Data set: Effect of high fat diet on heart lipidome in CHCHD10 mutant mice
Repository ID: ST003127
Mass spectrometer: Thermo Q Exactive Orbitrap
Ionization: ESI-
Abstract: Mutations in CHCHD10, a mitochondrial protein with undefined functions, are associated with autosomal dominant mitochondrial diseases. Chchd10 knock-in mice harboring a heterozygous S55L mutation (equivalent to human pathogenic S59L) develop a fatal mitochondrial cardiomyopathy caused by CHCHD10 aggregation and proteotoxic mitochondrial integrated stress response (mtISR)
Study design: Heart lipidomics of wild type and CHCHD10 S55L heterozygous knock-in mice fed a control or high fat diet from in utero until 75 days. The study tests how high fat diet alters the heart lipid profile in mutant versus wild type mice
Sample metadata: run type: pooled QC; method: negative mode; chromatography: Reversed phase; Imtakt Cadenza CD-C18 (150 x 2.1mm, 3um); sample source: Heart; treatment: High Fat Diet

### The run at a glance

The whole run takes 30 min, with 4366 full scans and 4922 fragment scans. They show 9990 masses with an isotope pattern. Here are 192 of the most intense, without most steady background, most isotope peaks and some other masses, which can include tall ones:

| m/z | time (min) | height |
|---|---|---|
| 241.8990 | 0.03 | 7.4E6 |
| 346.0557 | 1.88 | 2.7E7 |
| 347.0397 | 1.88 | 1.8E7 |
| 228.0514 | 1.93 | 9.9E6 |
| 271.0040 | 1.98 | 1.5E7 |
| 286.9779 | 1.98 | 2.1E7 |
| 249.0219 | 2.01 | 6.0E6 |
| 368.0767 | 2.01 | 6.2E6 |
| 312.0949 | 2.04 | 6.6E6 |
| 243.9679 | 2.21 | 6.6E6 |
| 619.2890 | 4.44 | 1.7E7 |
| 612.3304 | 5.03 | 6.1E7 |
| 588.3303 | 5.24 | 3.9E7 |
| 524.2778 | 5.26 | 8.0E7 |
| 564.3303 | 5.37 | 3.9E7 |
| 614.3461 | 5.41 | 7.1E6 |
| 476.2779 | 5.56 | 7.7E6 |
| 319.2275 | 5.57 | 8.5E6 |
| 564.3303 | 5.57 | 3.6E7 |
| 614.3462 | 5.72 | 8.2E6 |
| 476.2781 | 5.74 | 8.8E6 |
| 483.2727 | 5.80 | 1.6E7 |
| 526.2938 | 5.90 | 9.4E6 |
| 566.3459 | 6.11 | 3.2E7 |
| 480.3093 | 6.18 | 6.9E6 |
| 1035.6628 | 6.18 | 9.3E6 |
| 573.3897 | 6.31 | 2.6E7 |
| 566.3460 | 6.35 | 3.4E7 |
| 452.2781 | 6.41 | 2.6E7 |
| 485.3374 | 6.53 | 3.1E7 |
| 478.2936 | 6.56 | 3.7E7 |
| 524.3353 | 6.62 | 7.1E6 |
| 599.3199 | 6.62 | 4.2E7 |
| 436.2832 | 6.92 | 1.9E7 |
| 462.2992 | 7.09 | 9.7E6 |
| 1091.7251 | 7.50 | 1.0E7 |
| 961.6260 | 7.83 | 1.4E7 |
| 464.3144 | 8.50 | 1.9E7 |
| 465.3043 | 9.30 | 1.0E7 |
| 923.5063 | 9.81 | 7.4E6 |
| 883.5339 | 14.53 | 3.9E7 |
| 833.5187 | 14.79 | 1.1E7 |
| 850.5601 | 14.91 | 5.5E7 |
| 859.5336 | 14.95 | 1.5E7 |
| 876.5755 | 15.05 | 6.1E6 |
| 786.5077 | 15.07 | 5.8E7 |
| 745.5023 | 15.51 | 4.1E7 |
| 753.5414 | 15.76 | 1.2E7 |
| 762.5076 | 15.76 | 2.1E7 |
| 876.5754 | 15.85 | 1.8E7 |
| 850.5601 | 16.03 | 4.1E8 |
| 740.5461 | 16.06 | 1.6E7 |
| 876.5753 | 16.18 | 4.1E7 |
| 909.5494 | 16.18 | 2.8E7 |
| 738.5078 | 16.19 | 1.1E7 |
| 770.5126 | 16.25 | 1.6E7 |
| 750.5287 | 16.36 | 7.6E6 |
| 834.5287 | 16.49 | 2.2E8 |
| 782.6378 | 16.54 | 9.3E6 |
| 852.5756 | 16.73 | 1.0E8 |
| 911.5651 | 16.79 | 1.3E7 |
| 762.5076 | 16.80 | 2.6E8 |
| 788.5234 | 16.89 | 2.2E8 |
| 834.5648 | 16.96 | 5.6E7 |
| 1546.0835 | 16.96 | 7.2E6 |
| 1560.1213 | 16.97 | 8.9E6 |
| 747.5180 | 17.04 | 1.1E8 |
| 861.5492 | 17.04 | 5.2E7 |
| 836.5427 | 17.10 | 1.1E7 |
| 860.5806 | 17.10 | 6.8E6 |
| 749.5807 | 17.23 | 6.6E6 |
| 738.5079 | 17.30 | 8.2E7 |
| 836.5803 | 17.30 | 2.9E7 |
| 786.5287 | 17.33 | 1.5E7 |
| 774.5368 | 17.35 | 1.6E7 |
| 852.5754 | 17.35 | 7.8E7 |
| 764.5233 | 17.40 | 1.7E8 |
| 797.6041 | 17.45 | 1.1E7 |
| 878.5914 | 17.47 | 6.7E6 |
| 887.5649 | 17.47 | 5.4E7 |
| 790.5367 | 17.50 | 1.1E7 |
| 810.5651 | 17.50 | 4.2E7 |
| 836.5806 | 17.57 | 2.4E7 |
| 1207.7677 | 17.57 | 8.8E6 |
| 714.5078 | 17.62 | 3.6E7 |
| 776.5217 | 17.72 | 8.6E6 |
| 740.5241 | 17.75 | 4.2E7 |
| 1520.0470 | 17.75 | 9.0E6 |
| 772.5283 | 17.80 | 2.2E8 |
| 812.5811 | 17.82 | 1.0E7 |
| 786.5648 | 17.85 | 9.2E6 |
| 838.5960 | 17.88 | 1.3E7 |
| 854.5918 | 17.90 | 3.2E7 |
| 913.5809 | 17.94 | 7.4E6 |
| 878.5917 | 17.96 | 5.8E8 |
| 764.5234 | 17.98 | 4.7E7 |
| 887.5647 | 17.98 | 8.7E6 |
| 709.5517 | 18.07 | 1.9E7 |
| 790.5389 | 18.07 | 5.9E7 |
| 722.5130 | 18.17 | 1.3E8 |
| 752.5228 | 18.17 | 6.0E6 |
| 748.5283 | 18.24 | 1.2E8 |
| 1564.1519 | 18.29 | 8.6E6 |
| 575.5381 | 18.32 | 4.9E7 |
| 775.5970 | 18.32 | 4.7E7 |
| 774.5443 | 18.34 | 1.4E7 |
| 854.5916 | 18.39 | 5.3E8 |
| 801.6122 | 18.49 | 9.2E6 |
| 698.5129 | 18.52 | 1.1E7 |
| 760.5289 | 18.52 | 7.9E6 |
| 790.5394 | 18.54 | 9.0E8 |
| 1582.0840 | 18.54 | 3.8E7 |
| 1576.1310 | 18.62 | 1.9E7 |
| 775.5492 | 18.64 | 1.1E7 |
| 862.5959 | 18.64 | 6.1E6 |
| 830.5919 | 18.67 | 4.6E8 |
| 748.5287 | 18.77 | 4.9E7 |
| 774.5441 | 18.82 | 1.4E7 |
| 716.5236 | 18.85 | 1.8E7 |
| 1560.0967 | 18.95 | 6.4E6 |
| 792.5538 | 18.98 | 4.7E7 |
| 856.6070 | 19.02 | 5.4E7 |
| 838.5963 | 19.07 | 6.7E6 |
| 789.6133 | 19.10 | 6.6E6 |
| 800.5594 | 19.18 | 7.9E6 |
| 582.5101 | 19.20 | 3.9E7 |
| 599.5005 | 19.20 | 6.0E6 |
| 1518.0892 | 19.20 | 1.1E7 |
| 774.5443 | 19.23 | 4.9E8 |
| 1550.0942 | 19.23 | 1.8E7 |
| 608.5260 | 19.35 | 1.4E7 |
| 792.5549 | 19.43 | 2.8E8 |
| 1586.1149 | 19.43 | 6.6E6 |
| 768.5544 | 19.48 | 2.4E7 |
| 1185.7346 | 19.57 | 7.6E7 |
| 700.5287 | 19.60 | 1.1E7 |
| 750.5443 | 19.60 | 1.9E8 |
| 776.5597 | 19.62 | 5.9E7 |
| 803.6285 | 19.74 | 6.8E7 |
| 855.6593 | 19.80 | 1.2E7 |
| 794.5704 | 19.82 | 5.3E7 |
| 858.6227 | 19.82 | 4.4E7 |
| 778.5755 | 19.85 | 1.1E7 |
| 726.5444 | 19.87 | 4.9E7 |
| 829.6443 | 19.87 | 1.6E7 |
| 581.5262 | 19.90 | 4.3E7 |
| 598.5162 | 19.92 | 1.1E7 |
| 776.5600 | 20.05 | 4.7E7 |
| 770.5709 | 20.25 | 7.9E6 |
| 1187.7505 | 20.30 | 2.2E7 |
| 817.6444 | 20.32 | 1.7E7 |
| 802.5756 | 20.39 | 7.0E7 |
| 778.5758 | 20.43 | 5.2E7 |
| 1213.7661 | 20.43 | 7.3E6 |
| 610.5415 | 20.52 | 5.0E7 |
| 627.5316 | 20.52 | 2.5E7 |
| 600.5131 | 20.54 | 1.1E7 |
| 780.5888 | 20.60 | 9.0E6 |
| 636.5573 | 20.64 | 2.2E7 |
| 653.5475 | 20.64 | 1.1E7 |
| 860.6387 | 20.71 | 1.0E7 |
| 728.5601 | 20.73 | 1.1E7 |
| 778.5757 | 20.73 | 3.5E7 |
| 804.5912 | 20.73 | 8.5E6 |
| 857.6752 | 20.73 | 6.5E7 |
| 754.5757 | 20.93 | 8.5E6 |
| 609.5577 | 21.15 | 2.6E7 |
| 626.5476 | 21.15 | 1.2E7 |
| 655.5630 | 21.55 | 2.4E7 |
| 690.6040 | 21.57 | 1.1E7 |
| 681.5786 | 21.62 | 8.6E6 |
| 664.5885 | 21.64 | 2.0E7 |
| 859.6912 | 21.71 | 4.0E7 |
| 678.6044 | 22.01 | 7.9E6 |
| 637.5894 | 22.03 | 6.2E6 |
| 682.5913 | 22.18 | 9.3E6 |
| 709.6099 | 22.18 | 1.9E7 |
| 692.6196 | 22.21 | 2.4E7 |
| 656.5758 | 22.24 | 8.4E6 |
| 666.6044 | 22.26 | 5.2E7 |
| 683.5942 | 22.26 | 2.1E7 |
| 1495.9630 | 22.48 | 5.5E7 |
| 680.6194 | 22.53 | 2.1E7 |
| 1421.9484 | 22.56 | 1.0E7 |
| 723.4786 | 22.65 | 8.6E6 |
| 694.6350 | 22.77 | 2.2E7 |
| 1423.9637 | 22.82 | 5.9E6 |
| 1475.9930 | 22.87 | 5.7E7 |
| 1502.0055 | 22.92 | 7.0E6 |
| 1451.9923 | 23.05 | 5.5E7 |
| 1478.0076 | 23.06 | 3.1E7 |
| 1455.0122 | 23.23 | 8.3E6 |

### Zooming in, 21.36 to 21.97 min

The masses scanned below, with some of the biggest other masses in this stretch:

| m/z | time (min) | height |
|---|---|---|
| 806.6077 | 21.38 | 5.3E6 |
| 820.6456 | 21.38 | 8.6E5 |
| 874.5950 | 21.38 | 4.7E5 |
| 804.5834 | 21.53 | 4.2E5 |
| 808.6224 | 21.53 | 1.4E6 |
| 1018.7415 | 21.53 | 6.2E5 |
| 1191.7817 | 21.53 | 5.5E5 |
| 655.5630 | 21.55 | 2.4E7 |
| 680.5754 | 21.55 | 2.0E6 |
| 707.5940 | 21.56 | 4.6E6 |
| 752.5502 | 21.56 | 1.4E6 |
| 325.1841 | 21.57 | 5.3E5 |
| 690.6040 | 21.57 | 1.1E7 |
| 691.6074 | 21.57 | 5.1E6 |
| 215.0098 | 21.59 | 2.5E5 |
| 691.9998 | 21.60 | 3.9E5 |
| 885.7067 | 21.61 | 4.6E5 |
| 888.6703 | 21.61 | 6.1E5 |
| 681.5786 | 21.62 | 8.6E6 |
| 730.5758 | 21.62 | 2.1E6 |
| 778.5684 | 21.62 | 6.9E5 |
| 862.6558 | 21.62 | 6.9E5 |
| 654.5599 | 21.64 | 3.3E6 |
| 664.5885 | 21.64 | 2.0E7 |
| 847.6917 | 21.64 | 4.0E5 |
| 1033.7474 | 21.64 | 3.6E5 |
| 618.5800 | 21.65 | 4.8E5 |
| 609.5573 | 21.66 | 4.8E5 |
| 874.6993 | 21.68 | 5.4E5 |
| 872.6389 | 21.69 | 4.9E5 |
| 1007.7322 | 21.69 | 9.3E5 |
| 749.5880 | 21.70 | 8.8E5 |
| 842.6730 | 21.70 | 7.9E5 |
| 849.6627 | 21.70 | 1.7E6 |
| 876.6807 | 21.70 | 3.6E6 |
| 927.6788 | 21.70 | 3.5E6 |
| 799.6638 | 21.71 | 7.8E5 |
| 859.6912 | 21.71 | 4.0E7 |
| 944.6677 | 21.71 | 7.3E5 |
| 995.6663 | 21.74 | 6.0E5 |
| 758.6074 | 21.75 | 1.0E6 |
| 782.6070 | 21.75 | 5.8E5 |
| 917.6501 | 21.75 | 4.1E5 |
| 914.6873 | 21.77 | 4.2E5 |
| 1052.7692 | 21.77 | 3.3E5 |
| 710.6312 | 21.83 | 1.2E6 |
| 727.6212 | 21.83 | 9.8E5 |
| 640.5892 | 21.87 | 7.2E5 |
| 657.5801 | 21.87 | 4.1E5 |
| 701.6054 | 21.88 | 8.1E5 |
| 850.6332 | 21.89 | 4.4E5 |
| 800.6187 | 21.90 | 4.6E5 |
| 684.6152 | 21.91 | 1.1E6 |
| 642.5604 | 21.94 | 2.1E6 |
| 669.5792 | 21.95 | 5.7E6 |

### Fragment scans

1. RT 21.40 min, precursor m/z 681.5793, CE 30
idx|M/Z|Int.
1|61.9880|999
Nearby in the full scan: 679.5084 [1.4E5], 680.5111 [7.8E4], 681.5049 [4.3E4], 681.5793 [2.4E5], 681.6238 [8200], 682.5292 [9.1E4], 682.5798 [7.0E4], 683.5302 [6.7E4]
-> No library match. Candidate ion formulas, none certain: C40H77N2O6- 0.12.

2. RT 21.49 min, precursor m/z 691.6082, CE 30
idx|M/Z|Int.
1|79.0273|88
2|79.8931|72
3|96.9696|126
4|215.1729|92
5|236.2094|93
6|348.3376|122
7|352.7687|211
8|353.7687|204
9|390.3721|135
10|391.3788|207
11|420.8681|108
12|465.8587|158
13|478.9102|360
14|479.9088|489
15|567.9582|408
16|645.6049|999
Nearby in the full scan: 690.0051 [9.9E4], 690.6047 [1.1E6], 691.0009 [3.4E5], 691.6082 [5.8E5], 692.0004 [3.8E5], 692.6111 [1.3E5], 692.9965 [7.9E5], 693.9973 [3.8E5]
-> Composition C43H80NO5-; not identified further. The selected precursor is its M+1 isotope peak. The spectrum may be mixed.

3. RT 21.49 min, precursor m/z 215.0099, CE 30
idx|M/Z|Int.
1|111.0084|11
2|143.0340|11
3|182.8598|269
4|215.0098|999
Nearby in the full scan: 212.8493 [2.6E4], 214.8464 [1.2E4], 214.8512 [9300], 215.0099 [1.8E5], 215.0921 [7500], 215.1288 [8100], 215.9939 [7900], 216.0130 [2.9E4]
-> Likely inorganic or metal-containing ion. Confidence 0.80.

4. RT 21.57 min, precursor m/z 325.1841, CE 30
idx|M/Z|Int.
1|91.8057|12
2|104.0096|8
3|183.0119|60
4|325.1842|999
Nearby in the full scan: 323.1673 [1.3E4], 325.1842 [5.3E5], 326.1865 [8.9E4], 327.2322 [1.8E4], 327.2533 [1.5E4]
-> Likely formula C18H30O3S ([M-H]-, ion C18H29O3S-). This scan alone may not settle the call. Confidence 0.71.
Ranked candidates for C18H30O3S [M-H]-:
- Dodecylbenzenesulfonic acid, CCCCCCCCCCCCc1ccc(S(=O)(=O)O)cc1 (0.25)
- 2-dodecylbenzenesulfonic acid, CCCCCCCCCCCCc1ccccc1S(=O)(=O)O (0.06)
- 4-dodecan-3-ylbenzenesulfonic acid, CCCCCCCCCC(CC)c1ccc(S(=O)(=O)O)cc1 (0.04)
- other (0.65)
Assigned peaks:
- 183.0119: C8H7O3S-
- 325.1842: precursor

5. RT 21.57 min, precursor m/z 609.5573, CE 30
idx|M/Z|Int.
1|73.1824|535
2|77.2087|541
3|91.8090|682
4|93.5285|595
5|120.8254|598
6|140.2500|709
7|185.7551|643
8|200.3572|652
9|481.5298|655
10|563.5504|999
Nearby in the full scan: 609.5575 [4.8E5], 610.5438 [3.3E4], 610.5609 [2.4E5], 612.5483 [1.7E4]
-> Composition C37H73N2O4-; not identified further. This scan alone may not settle the call. Much of the strong signal is not assigned to this ion.

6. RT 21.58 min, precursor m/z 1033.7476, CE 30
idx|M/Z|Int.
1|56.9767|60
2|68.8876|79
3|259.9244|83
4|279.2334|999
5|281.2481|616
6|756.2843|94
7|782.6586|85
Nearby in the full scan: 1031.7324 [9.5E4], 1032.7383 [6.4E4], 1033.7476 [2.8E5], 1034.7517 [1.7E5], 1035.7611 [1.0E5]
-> Likely formula C60H107O11P ([M-H]-, ion C60H106O11P-). Confidence 0.72.
Ranked candidates for C60H107O11P [M-H]-:
- CCCCCC=CCC=CCCCCCCCC(=O)OC(CO)COP(=O)(O)OCC(COC(=O)CCCCCCCC=CCCCCCCCC)OC(=O)CCCCCCCC=CCC=CCCCCC (0.16)
- CCCCCC=CCC=CCCCCCCCC(=O)OCC(COP(=O)(O)OCC(CO)OC(=O)CCCCCCCC=CCCCCCCCC)OC(=O)CCCCCCCC=CCC=CCCCCC (0.08)
- other (0.76)
Assigned peaks:
- 279.2334: C18H31O2-
- 281.2481: C18H33O2-

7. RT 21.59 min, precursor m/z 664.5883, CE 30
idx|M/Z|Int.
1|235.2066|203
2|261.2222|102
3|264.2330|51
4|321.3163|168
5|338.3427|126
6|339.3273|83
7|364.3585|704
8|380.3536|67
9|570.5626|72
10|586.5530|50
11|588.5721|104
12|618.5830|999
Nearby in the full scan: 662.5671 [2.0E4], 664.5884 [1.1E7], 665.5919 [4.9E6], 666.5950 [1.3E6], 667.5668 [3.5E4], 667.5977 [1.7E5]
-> Composition C41H78NO5-; not identified further. Confidence 1.00.
Assigned peaks:
- 235.2066: C16H27O-
- 261.2222: C18H29O-
- 264.2330: C17H30NO-
- 321.3163: C22H41O-
- 338.3427: C22H44NO-
- 339.3273: C22H43O2-
- 364.3585: C24H46NO-
- 380.3536: C24H46NO2-
- 570.5626: C39H72NO-
- 588.5721: C39H74NO2-
- 618.5830: C40H76NO3-

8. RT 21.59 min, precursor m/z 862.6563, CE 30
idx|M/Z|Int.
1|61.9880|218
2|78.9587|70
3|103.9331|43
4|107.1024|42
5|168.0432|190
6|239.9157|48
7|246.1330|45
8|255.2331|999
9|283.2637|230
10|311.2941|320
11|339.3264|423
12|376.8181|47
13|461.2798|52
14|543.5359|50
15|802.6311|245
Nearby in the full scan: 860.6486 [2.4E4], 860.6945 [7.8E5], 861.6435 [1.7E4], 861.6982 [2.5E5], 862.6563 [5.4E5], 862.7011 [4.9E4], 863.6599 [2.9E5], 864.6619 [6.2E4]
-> Level 3: PC 38:0 | C46H92NO8P | [M+HCOO]-.
Assigned peaks:
- 78.9587: O3P-
- 168.0432: C4H11NO4P-
- 255.2331: C16H31O2-
- 283.2637: C18H35O2-
- 339.3264: C22H43O2-
- 543.5359: C34H71O4-
- 802.6311: C45H89NO8P-

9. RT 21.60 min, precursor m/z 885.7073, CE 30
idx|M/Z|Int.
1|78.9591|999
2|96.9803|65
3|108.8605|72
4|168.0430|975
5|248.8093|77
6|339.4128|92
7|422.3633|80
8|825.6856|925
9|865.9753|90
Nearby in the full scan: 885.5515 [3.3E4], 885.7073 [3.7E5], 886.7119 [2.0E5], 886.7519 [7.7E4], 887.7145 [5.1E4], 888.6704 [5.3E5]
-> Lipid: SM 44:2;O2 (C49H97N2O6P, [M+HCOO]-).
Assigned peaks:
- 78.9591: O3P-
- 168.0430: C4H11NO4P-
- 422.3633: C26H48NO3-
- 825.6856: C48H94N2O6P-

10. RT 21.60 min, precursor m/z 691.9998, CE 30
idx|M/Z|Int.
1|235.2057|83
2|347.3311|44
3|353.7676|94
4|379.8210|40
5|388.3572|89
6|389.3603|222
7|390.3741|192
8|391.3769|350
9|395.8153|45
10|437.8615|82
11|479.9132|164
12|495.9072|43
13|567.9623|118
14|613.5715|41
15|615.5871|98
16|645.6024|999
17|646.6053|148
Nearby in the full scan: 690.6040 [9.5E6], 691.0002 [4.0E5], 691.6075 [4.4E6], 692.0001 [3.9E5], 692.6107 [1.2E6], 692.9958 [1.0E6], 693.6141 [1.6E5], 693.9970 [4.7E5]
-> Likely inorganic or metal-containing ion. This scan alone may not settle the call. Confidence 0.78. The spectrum may be mixed.

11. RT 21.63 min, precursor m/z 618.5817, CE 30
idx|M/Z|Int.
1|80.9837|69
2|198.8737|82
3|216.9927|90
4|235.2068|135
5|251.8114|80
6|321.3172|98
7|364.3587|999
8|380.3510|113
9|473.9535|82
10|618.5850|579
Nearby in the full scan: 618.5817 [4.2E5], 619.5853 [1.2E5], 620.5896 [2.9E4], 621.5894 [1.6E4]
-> Tentatively the lipid Cer 40:2;O2 (C40H77NO3, [M-H]-). This scan alone may not settle the call. Confidence 0.65.
Assigned peaks:
- 235.2068: C16H27O-
- 321.3172: C22H41O-
- 364.3587: C24H46NO-
- 618.5850: precursor

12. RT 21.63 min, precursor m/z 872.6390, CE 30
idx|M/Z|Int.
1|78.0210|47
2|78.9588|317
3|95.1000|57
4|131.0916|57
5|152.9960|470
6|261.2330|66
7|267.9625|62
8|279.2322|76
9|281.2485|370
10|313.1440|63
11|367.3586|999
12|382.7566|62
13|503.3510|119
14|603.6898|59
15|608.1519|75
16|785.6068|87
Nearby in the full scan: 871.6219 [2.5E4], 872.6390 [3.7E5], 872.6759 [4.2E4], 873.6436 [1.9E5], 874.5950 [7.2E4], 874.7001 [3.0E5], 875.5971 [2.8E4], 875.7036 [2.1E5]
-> [M-H]- of PS 18:1_24:0, C48H92NO10P (rule-based lipid annotation). Chain lengths come from the fragments; sn-positions and double-bond positions are open.
Assigned peaks:
- 78.9588: O3P-
- 152.9960: C3H6O5P-
- 279.2322: C18H31O2-
- 281.2485: C18H33O2-
- 313.1440: C19H21O4-
- 367.3586: C24H47O2-
- 503.3510: C27H52O6P-
- 785.6068: C45H86O8P-

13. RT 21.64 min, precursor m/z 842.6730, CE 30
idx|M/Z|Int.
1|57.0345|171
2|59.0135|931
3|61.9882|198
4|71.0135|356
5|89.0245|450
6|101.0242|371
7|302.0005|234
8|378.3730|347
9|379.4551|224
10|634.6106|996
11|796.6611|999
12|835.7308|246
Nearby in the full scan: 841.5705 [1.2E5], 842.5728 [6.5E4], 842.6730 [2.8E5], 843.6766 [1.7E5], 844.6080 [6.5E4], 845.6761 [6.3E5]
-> Composition C48H92NO10-; not identified further. Confidence 1.00.
Assigned peaks:
- 57.0345: C3H5O-
- 59.0135: C2H3O2-
- 71.0135: C3H3O2-
- 89.0245: C3H5O3-
- 101.0242: C4H5O3-
- 378.3730: C25H48NO-

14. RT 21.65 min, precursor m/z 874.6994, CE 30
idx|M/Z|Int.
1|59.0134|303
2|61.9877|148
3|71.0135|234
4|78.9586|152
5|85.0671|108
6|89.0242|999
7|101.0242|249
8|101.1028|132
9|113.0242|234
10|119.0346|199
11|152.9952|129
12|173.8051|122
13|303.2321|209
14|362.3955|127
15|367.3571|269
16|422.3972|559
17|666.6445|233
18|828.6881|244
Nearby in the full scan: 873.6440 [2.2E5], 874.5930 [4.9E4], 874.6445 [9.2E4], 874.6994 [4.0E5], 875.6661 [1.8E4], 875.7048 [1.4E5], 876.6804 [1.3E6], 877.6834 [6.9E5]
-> Composition C49H96NO11-; not identified further. Confidence 0.97.
Assigned peaks:
- 59.0134: C2H3O2-
- 71.0135: C3H3O2-
- 89.0242: C3H5O3-
- 101.0242: C4H5O3-
- 113.0242: C5H5O3-
- 119.0346: C4H7O4-
- 303.2321: C20H31O2-
- 367.3571: C24H47O2-

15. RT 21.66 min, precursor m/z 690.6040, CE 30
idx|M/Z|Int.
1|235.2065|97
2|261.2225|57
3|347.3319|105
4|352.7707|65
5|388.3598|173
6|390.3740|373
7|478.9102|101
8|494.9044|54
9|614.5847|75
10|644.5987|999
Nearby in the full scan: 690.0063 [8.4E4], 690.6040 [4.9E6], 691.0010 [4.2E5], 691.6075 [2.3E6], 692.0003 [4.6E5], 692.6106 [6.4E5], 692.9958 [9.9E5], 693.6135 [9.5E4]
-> Composition C43H80NO5-; not identified further. Confidence 1.00.
Assigned peaks:
- 235.2065: C16H27O-
- 261.2225: C18H29O-
- 347.3319: C24H43O-
- 390.3740: C26H48NO-
- 644.5987: C42H78NO3-

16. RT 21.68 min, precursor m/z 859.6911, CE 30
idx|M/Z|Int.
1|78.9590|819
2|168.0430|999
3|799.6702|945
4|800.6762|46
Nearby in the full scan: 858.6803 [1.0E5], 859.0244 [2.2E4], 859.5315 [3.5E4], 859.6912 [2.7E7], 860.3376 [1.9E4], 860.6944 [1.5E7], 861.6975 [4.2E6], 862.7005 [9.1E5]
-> [M+HCOO]- of SM 42:1;O2, C47H95N2O6P (rule-based lipid annotation).
Assigned peaks:
- 78.9590: O3P-
- 168.0430: C4H11NO4P-
- 799.6702: C46H92N2O6P-

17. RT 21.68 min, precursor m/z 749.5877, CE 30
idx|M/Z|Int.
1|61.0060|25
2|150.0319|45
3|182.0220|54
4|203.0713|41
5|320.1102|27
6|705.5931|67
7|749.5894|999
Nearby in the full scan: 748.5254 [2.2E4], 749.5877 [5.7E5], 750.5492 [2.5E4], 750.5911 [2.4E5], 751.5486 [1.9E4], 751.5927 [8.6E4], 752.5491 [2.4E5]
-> Best ion formula, uncertain: C52H77O3-.

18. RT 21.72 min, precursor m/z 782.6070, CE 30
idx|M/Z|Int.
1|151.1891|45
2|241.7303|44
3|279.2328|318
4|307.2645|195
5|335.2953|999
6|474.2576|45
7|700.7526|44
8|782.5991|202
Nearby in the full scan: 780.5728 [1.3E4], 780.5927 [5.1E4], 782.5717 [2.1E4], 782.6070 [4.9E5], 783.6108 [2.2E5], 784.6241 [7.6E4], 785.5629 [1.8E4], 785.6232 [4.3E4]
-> Likely formula C45H86NO7P ([M-H]-, ion C45H85NO7P-). Confidence 0.97. Likely class: Glycerophospholipids.
Assigned peaks:
- 279.2328: C18H31O2-
- 307.2645: C20H35O2-
- 335.2953: C22H39O2-
- 782.5991: precursor

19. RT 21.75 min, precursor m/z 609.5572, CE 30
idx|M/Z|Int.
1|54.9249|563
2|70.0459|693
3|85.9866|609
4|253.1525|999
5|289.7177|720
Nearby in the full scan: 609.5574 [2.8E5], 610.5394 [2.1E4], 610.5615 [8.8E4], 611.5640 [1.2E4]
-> Best ion formula, uncertain: C37H73N2O4-. This scan alone may not settle the call. Much of the strong signal is not assigned to this ion.

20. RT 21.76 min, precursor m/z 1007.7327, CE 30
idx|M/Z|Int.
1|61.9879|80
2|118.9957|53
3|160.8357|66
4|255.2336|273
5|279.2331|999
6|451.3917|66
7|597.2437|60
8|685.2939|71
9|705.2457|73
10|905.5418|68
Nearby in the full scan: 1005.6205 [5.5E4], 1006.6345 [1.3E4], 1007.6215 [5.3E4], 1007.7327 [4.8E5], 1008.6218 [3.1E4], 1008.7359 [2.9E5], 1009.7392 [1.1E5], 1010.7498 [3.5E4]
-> Best ion formula, uncertain: C58H104O11P-. Confidence 0.66.
Ranked candidates for C58H105O11P [M-H]-:
- CCCCCC=CCC=CCCCCCCCC(=O)OCC(COP(=O)(O)OCC(CO)OC(=O)CCCCCCCCCCCCCCC)OC(=O)CCCCCCCC=CCC=CCCCCC (0.11)
- CCCCCC=CCC=CCCCCCCCC(=O)OC(CO)COP(=O)(O)OCC(COC(=O)CCCCCCCCCCCCCCC)OC(=O)CCCCCCCC=CCC=CCCCCC (0.07)
- CCCCC=CCCCCCCCC(=O)OCC(COP(=O)(O)OCC(CO)OC(=O)CCCCCCCC=CCC=CCCCCC)OC(=O)CCCCCCCCCC=CCCCCCCCC (0.03)
- other (0.79)
Assigned peaks:
- 255.2336: C16H31O2-
- 279.2331: C18H31O2-
- 451.3917: C25H56O4P-

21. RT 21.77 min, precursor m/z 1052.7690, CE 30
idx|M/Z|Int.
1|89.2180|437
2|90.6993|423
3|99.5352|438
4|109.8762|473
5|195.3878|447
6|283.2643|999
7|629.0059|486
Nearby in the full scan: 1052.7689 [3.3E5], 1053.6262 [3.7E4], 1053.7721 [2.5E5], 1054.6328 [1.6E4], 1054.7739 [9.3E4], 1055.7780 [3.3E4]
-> Best ion formula, uncertain: C63H107NO9P-. Much of the strong signal is not assigned to this ion.

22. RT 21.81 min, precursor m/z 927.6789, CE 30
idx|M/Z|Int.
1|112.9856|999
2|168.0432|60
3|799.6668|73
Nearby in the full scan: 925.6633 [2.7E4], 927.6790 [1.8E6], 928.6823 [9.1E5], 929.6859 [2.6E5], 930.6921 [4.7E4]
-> Elutes with scan 16, and together they fit one molecule, C47H95N2O6P, as [M+HCOO]- there and [M+HCOO+HCOONa]- here. The ion is then C49H97N2NaO10P-.
Assigned peaks:
- 112.9856: C2H2NaO4-

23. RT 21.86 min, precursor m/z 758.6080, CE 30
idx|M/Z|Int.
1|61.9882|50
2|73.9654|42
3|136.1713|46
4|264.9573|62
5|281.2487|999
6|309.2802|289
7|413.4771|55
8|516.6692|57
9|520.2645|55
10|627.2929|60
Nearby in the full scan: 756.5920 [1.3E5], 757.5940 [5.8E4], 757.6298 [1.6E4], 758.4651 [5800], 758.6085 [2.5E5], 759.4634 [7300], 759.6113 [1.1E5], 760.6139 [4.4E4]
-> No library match. Candidate ion formulas, none certain: C43H85NO7P- 0.74; C50H80NO4- 0.11. Top candidate: [M+CH3COO]- of C41H82NO5P. Assuming C43H85NO7P-: fragment formulas: 309.2802 C20H37O2-, 281.2487 C18H33O2-.

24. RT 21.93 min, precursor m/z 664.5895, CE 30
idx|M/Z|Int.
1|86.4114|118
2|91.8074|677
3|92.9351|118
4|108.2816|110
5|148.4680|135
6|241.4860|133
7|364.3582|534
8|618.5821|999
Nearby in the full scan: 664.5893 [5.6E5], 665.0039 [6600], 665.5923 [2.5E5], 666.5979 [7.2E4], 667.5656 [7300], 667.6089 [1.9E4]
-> Best ion formula, uncertain: C41H78NO5-. Confidence 0.89.
Assigned peaks:
- 364.3582: C24H46NO-
- 618.5821: C40H76NO3-

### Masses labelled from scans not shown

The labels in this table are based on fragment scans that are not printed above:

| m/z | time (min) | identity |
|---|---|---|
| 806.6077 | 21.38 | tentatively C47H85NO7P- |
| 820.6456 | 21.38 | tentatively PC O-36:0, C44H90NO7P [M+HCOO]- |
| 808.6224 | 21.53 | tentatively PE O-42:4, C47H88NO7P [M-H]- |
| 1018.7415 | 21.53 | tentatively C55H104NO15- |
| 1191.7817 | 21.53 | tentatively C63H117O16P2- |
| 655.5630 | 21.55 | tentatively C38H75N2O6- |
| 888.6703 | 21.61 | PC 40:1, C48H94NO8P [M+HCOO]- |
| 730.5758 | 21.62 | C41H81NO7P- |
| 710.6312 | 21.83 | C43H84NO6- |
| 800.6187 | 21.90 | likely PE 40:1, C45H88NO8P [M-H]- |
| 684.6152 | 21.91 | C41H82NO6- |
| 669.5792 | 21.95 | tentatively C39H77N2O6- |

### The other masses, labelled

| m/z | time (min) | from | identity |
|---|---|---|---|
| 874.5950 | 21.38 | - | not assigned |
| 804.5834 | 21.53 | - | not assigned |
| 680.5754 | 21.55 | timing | probably [M+Cl]- of the molecule that gives 690.6040 (C42H79NO3) |
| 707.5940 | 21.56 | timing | probably [M+NO3]- of the molecule that gives 690.6040 (C42H79NO3) |
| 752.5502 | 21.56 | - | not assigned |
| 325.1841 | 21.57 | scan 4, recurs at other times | probably C18H30O3S [M-H]- (perhaps background, or a peak's tail) |
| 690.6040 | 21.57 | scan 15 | C43H80NO5-, which with 680.5754 and 707.5940 fits [M+HCOO]- of C42H79NO3 |
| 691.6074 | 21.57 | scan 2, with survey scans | probably an isotope peak of 690.6040 |
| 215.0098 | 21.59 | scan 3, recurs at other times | probably an inorganic or metal-containing ion (perhaps background, or a peak's tail) |
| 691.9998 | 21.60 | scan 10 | probably an inorganic or metal-containing ion |
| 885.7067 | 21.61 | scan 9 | SM 44:2;O2, C49H97N2O6P [M+HCOO]- |
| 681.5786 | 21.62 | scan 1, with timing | probably [M+NO3]- of the molecule that gives 664.5885 (C40H77NO3) |
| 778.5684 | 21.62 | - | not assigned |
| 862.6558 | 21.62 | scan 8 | PC 38:0, C46H92NO8P [M+HCOO]- |
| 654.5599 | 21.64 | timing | probably [M+Cl]- of the molecule that gives 664.5885 (C40H77NO3) |
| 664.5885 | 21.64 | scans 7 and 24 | C41H78NO5-, which with 654.5599 and 681.5786 fits [M+HCOO]- of C40H77NO3 |
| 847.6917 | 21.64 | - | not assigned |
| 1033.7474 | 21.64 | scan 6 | probably C60H107O11P [M-H]- |
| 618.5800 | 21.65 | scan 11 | tentatively Cer 40:2;O2, C40H77NO3 [M-H]- |
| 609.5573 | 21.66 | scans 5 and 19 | probably C37H73N2O4- (the spectrum may be mixed) |
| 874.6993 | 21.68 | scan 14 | C49H96NO11- |
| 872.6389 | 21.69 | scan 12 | PS 18:1_24:0, C48H92NO10P [M-H]- |
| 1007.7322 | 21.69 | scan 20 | tentatively C58H104O11P- |
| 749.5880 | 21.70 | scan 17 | tentatively C52H77O3- |
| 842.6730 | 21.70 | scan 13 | C48H92NO10- |
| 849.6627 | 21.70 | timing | probably [M+Cl]- of the molecule that gives 859.6912 (SM 42:1;O2) |
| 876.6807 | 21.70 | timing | probably [M+NO3]- of the molecule that gives 859.6912 (SM 42:1;O2) |
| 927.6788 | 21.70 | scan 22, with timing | probably [M+HCOO+HCOONa]- of the molecule that gives 859.6912 (SM 42:1;O2) |
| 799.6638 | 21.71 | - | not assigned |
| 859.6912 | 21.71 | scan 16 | SM 42:1;O2, C47H95N2O6P [M+HCOO]- |
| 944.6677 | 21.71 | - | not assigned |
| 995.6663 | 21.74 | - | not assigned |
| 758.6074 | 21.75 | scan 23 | not assigned |
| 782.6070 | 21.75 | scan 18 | probably C45H86NO7P [M-H]- |
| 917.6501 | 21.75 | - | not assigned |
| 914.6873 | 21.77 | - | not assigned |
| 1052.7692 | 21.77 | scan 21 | tentatively C63H107NO9P- (the spectrum may be mixed) |
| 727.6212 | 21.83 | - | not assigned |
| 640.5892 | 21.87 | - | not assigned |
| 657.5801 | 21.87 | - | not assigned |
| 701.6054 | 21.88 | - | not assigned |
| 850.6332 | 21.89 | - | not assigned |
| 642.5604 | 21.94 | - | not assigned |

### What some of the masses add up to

- At 21.57 min, 3 masses probably come from one molecule, C42H79NO3: 690.6040 [M+HCOO]-, 680.5754 [M+Cl]- and 707.5940 [M+NO3]-.
- At 21.64 min, 3 masses probably come from one molecule, C40H77NO3: 664.5885 [M+HCOO]-, 654.5599 [M+Cl]- and 681.5786 [M+NO3]-.
- At 21.71 min, 4 masses probably come from one molecule, SM 42:1;O2 (C47H95N2O6P): 859.6912 [M+HCOO]-, 849.6627 [M+Cl]-, 876.6807 [M+NO3]- and 927.6788 [M+HCOO+HCOONa]-.